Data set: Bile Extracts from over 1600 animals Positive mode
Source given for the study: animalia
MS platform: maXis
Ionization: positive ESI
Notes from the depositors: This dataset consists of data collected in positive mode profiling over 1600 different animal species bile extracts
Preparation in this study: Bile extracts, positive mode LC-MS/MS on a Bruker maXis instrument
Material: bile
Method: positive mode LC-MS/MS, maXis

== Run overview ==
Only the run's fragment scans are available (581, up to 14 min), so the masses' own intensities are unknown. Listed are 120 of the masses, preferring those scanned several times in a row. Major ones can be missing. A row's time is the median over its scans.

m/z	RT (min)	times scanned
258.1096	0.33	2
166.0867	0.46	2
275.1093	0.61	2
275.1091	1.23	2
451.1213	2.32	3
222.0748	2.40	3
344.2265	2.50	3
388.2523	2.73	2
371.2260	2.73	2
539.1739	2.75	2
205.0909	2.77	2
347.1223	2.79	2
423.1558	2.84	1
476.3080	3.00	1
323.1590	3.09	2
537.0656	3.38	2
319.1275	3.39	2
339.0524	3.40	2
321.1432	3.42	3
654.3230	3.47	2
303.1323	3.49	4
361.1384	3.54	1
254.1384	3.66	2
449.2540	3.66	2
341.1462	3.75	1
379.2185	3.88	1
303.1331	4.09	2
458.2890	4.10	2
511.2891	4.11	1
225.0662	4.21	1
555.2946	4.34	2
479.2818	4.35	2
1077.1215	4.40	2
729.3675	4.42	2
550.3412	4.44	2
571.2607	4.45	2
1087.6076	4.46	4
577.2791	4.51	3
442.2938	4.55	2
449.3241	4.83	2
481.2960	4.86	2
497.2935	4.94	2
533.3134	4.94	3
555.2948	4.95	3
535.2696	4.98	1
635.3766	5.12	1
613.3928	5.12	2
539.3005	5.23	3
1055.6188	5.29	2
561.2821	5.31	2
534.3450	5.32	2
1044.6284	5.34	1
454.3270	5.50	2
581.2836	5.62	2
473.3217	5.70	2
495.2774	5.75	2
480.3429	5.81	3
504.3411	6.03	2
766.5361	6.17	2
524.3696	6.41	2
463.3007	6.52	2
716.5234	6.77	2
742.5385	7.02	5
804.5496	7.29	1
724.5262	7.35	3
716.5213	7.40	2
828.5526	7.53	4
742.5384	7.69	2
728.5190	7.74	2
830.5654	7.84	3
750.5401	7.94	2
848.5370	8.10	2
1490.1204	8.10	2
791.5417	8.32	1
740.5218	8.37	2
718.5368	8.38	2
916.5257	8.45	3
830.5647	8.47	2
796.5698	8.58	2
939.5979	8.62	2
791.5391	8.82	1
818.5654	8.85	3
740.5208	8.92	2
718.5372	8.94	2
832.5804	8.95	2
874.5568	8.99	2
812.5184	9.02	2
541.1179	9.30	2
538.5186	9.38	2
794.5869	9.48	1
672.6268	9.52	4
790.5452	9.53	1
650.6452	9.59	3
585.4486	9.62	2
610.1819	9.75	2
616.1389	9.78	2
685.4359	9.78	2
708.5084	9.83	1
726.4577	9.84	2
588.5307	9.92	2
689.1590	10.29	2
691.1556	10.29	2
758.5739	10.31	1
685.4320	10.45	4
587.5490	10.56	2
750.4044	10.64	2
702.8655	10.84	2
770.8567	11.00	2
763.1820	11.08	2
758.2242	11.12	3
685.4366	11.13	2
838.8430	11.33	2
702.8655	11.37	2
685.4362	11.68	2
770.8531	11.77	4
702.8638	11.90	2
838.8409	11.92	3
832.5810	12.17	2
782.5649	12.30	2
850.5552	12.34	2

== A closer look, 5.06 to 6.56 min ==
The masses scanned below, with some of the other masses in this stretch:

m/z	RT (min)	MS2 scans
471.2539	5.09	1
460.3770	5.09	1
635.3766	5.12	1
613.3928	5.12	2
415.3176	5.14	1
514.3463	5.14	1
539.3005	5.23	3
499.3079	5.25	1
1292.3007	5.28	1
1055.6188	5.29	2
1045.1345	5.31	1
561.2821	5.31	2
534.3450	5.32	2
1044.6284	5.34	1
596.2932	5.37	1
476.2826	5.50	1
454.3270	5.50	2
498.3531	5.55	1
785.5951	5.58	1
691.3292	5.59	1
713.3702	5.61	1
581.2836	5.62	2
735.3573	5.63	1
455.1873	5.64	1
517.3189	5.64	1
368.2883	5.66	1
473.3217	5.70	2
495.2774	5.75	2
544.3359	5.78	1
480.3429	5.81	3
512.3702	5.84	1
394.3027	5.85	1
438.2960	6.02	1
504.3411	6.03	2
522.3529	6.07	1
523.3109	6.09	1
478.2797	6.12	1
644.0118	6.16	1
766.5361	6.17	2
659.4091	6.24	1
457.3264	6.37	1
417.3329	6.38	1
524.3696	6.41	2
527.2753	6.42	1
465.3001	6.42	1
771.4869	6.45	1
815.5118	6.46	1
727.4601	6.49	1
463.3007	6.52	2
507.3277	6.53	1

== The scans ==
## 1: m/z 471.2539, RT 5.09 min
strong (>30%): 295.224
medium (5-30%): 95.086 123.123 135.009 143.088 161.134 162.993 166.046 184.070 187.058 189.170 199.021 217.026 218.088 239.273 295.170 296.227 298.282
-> Ion formula probably C26H40KO5+. Another ion of the same compound would help confirm this.
Annotated peaks:
  295.224 = C18H31O3+
  239.273 = C17H35+
  217.026 = C10H10KO3+
  187.058 = C8H11O5+
  95.086 = C7H11+

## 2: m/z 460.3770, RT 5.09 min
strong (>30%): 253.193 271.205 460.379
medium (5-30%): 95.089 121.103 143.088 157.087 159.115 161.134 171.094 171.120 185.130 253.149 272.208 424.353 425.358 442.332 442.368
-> Ion formula probably C29H50NO3+. Likely class: Steroids and steroid derivatives.
Annotated peaks:
  460.379 = C29H50NO3+ precursor
  442.368 = C29H48NO2+ (H2O lost)
  424.353 = C29H46NO+ (2 H2O lost)
  271.205 = C19H27O+
  253.193 = C19H25+
  185.130 = C14H17+
  159.115 = C12H15+
Structure candidates for C29H46O3 [M+NH4]+, most likely first:
  Testosterone decanoate, CCCCCCCCCC(=O)OC1CCC2C3CCC4=CC(=O)CCC4(C)C3CCC12C 0.19
  CCCCCCCCCC(=O)OC1CCC2(C)C(=CCC3C4CCC(=O)C4(C)CCC32)C1 0.05
  not listed 0.76

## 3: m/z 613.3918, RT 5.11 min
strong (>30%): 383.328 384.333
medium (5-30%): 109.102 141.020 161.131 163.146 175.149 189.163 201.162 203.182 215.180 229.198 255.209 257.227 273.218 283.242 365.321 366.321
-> C33H57O10+; most likely C33H56O10 as [M+H]+. No structure assigned. Likely class: Steroids and steroid derivatives.
Annotated peaks:
  383.328 = C27H43O+
  283.242 = C21H31+
  273.218 = C19H29O+
  257.227 = C19H29+
  255.209 = C19H27+
  215.180 = C16H23+
  201.162 = C15H21+
  189.163 = C14H21+
  175.149 = C13H19+
  163.146 = C12H19+
  161.131 = C12H17+
  109.102 = C8H13+

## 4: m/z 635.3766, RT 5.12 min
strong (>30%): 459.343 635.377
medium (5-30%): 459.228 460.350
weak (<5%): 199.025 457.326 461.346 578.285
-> Comes out with scan 3, and together they fit one molecule, C33H56O10, as [M+H]+ there and [M+Na]+ here. The ion is then C33H56NaO10+.
Annotated peaks:
  635.377 = C33H56NaO10+ precursor
  459.343 = C27H48NaO4+
Structure candidates for C33H56O10 [M+Na]+, most likely first:
  cholestane-3,7,12,25-tetrol-3-glucuronide, CC(CCCC(C)(C)O)C1CCC2C3C(O)CC4CC(OC5OC(C(=O)O)C(O)C(O)C5O)CCC4(C)C3CC(O)C12C 0.17
  CC(C)CC(CC(C)C1CCC2C3C(O)CC4CC(O)CCC4(C)C3CC(O)C12C)OC1OC(C(=O)O)C(O)C(O)C1O 0.03
  not listed 0.80

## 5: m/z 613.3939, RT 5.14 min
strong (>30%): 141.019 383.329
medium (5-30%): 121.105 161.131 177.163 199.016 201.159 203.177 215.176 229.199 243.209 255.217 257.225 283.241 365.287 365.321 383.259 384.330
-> C33H57O10+; most likely C33H56O10 as [M+H]+. No structure assigned.
Annotated peaks:
  383.329 = C27H43O+
  365.287 = C19H41O6+
  283.241 = C21H31+
  257.225 = C19H29+
  243.209 = C18H27+
  177.163 = C13H21+
  161.131 = C12H17+
  141.019 = C6H5O4+

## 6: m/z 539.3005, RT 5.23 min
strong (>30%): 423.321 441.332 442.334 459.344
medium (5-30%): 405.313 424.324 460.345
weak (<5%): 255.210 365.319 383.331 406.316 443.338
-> C27H48NaO7S+; most likely C27H48O7S as [M+Na]+. No structure assigned.
Annotated peaks:
  459.344 = C27H48NaO4+ (SO3 lost)
  441.332 = C27H46NaO3+ (H2O4S lost)
  405.313 = C24H46NaOS+
Structure candidates for C27H48O7S [M+Na]+, most likely first:
  CC(C)C(CCC(C)C1CC(O)C2C3CC(O)C4CC(O)CCC4(C)C3CCC12C)OS(=O)(=O)O 0.07
  CC(C)C(CCC(C)C1CCC2C3C(O)CC4CC(O)CCC4(C)C3CC(O)C12C)OS(=O)(=O)O (in silico) 0.03
  not listed 0.90

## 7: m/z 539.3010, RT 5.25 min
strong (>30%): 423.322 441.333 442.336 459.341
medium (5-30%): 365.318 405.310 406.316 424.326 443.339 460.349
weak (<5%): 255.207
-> C27H48NaO7S+; most likely C27H48O7S as [M+Na]+. No structure assigned. Likely class: Steroids and steroid derivatives.
Annotated peaks:
  459.341 = C27H48NaO4+ (SO3 lost)
  441.333 = C27H46NaO3+ (H2O4S lost)
Structure candidates for C27H48O7S [M+Na]+, most likely first:
  CC(C)C(CCC(C)C1CC(O)C2C3CC(O)C4CC(O)CCC4(C)C3CCC12C)OS(=O)(=O)O 0.07
  CC(C)C(CCC(C)C1CCC2C3C(O)CC4CC(O)CCC4(C)C3CC(O)C12C)OS(=O)(=O)O (in silico) 0.03
  not listed 0.90

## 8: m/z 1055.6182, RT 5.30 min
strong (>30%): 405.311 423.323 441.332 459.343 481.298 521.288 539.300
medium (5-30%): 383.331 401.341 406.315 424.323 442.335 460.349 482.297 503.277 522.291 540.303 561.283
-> Elutes with scan 6, and together they fit one molecule, C27H48O7S, as [M+Na]+ there and [2M+Na]+ here. The ion is then C54H96NaO14S2+.

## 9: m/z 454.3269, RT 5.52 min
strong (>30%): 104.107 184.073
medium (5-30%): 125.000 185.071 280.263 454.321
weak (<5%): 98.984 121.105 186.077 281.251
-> Probably LPC O-14:0, C22H48NO6P, as [M+H]+.
Annotated peaks:
  184.073 = C5H15NO4P+
  125.000 = C2H6O4P+
  104.107 = C5H14NO+
  98.984 = H4O4P+

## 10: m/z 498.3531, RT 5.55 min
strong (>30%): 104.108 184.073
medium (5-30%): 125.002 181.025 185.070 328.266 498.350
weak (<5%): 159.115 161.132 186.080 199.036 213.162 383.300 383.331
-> [M+H]+ of C24H52NO7P; a weak lead is 1-O-(1-hydroxyhexadecyl)-glycero-3-phosphocholine, CCCCCCCCCCCCCCCC(O)OCC(O)COP(=O)([O-])OCC[N+](C)(C)C or something close to it. Likely class: Glycerophospholipids.
Annotated peaks:
  498.350 = C24H53NO7P+ precursor
  184.073 = C5H15NO4P+
  181.025 = C5H10O5P+
  161.132 = C12H17+
  104.108 = C5H14NO+

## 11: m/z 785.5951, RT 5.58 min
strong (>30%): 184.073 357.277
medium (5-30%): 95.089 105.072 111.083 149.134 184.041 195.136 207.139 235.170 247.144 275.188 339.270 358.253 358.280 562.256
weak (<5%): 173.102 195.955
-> No formula scored well. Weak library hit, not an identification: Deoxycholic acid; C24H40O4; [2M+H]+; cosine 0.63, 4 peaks.

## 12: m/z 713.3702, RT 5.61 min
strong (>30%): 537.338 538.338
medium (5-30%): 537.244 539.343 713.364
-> Precursor loses C6H8O6 to 537.338. No formula scored well. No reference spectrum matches.

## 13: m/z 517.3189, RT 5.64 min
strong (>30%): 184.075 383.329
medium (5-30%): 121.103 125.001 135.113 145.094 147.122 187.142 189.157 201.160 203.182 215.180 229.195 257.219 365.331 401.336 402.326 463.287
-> Precursor loses 3 H2O to 463.287. No formula scored well. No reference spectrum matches.

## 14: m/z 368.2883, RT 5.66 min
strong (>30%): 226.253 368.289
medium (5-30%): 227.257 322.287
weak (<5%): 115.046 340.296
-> Formula candidates: C20H38N3O3+ 0.15. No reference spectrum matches.

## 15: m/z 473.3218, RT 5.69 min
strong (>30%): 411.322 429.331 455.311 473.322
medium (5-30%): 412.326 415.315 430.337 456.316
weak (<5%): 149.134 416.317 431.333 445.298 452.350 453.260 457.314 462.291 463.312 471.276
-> Ion formula probably C27H46NaO5+. This scan alone may not settle the call.
Annotated peaks:
  473.322 = C27H46NaO5+ precursor
  455.311 = C27H44NaO4+ (H2O lost)
  429.331 = C26H46NaO3+ (CO2 lost)
  415.315 = C25H44NaO3+ (C2H2O2 lost)
  411.322 = C26H44NaO2+ (CH2O3 lost)
Structure candidates for C27H46O5 [M+Na]+, most likely first:
  trihydroxycholestanoic acid, CC(CCCC(C)C1CCC2C3C(O)CC4CC(O)CCC4(C)C3CC(O)C12C)C(=O)O 0.24
  not listed 0.76

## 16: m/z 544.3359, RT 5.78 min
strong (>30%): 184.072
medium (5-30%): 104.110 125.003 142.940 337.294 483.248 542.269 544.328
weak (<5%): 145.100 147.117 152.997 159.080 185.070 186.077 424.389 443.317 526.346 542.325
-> C28H51NO7P+; most likely C28H50NO7P as [M+H]+. No structure assigned. Likely class: Glycerophospholipids.
Annotated peaks:
  443.317 = C28H43O4+
  184.072 = C5H15NO4P+
  159.080 = C11H11O+
  147.117 = C11H15+
  145.100 = C11H13+

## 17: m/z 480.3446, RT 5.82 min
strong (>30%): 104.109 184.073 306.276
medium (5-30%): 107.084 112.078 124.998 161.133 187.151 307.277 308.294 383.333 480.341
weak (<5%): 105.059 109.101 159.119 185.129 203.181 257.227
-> Ion formula probably C24H51NO6P+.

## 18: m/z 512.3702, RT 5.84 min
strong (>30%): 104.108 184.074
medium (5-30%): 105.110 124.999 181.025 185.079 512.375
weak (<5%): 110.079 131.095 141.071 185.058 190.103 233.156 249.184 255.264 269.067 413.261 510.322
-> C25H55NO7P+; most likely C25H54NO7P as [M+H]+. No structure assigned.

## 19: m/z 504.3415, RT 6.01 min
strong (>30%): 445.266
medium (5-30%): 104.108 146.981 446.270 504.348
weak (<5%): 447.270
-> A weak lead: LPC O-16:0, C24H52NO6P, [M+Na]+.
Annotated peaks:
  504.348 = C24H52NNaO6P+ precursor
  445.266 = C21H43NaO6P+ (C3H9N lost)
  146.981 = C2H5NaO4P+
  104.108 = C5H14NO+

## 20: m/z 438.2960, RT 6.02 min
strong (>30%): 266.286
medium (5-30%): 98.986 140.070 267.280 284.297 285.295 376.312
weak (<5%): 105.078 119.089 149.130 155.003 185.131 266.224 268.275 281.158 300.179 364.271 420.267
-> C21H45NO6P+; most likely C21H44NO6P as [M+H]+. No structure assigned.
Annotated peaks:
  284.297 = C18H38NO+
  266.286 = C18H36N+
  140.070 = C7H10NO2+

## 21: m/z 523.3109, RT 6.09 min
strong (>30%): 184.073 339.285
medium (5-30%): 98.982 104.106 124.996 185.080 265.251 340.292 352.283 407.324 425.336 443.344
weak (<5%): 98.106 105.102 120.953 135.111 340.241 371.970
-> Precursor loses HPO3 to 443.344, H3PO4 to 425.336. Low-mass fragments fit 104.106 C5H14NO+. Commonly read as 104.106 (choline), though other structures fit. No formula scored well. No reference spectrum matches.

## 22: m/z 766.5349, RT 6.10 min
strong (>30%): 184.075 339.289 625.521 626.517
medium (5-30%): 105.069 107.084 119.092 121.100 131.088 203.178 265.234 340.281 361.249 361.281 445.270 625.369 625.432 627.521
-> Composition C43H77NO8P+; not identified further. Likely class: Glycerophospholipids.
Annotated peaks:
  625.521 = C41H69O4+
  445.270 = C23H42O6P+
  339.289 = C21H39O3+
  203.178 = C15H23+
  121.100 = C9H13+
  107.084 = C8H11+
  105.069 = C8H9+

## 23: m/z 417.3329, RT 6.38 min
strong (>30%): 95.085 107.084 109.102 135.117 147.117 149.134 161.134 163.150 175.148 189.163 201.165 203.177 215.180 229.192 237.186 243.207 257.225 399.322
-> Composition C27H45O3+; not identified further. Likely class: Steroids and steroid derivatives.
Annotated peaks:
  399.322 = C27H43O2+ (H2O lost)
  257.225 = C19H29+
  237.186 = C15H25O2+
  215.180 = C16H23+
  203.177 = C15H23+
  201.165 = C15H21+
  189.163 = C14H21+
  175.148 = C13H19+
  149.134 = C11H17+
  147.117 = C11H15+
  135.117 = C10H15+
  109.102 = C8H13+
  95.085 = C7H11+
Structure candidates, most likely first:
  3beta,7beta-Dihydroxy-5beta-cholestan-26-oic acid, CC(CCCC(C)C1CCC2C3C(O)CC4CC(O)CCC4(C)C3CCC12C)C(=O)O as [M+H-H2O]+ 0.15
  3beta,12alpha-Dihydroxy-5beta-cholestan-26-oic acid, CC(CCCC(C)C1CCC2C3CCC4CC(O)CCC4(C)C3CC(O)C12C)C(=O)O as [M+H-H2O]+ 0.05
  3-hydroxy-5-cholestenoic acid, CC(CCCC(C)C1CCC2C3CC=C4CC(O)CCC4(C)C3CCC12C)C(=O)O as [M+H]+ 0.04
  not listed 0.76

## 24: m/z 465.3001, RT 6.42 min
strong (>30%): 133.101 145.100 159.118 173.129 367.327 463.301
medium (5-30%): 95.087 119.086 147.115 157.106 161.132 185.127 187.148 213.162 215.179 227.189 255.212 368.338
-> Low-mass fragments fit 133.101 C10H13+, 119.086 C9H11+. No formula scored well. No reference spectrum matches.

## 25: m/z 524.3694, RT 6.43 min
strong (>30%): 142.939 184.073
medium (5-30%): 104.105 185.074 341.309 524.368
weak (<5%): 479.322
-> [M+H]+ of LPC 18:0, C26H54NO7P (rule-based lipid annotation).
Annotated peaks:
  524.368 = C26H55NO7P+ precursor
  184.073 = C5H15NO4P+
  104.105 = C5H14NO+

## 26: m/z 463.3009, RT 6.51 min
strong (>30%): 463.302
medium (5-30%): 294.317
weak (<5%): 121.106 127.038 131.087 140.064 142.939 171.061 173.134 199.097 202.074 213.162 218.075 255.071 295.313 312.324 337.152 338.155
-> Composition C25H44NaO6+; not identified further. Another ion of the same compound would help confirm this.

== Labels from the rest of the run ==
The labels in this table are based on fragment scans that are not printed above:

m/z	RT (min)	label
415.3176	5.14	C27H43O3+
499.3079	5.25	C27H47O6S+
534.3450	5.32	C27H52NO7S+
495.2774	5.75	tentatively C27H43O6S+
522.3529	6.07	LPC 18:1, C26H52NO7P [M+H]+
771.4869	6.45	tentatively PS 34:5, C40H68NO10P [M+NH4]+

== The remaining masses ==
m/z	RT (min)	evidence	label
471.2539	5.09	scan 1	tentatively C26H40KO5+
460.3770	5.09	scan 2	tentatively C29H50NO3+
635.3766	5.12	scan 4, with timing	probably [M+Na]+ of the molecule that gives 613.3928 (C33H56O10)
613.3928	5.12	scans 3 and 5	probably C33H56O10 [M+H]+
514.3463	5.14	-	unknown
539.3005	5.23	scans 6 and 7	probably C27H48O7S [M+Na]+
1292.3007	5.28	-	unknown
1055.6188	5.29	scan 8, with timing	probably [2M+Na]+ of the molecule that gives 539.3005 (C27H48O7S)
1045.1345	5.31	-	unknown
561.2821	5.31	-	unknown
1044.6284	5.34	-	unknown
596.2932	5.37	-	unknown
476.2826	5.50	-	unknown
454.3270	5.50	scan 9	likely LPC O-14:0, C22H48NO6P [M+H]+
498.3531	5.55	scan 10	tentatively 1-O-(1-hydroxyhexadecyl)-glycero-3-phosphocholine or an isomer, C24H52NO7P [M+H]+
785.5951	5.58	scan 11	unknown
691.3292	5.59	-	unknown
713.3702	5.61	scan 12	unknown
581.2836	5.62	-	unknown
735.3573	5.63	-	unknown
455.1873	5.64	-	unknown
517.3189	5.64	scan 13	unknown
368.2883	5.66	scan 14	unknown
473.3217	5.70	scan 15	tentatively C27H46NaO5+
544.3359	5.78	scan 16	probably C28H50NO7P [M+H]+
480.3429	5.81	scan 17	tentatively C24H51NO6P+
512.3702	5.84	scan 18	probably C25H54NO7P [M+H]+
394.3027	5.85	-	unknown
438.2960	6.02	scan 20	probably C21H44NO6P [M+H]+
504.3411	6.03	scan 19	tentatively LPC O-16:0, C24H52NO6P [M+Na]+
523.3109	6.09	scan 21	unknown
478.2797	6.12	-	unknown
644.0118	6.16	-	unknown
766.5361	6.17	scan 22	C43H77NO8P+
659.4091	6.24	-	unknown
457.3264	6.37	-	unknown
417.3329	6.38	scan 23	C27H45O3+
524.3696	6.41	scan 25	LPC 18:0, C26H54NO7P [M+H]+
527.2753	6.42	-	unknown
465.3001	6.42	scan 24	unknown
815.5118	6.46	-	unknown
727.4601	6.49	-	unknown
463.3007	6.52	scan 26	probably C25H44NaO6+
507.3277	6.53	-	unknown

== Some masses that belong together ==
- At 5.12 min, 2 masses probably come from one molecule, C33H56O10: 613.3928 [M+H]+ and 635.3766 [M+Na]+.
- At 5.23 min, 2 masses probably come from one molecule, C27H48O7S: 539.3005 [M+Na]+ and 1055.6188 [2M+Na]+.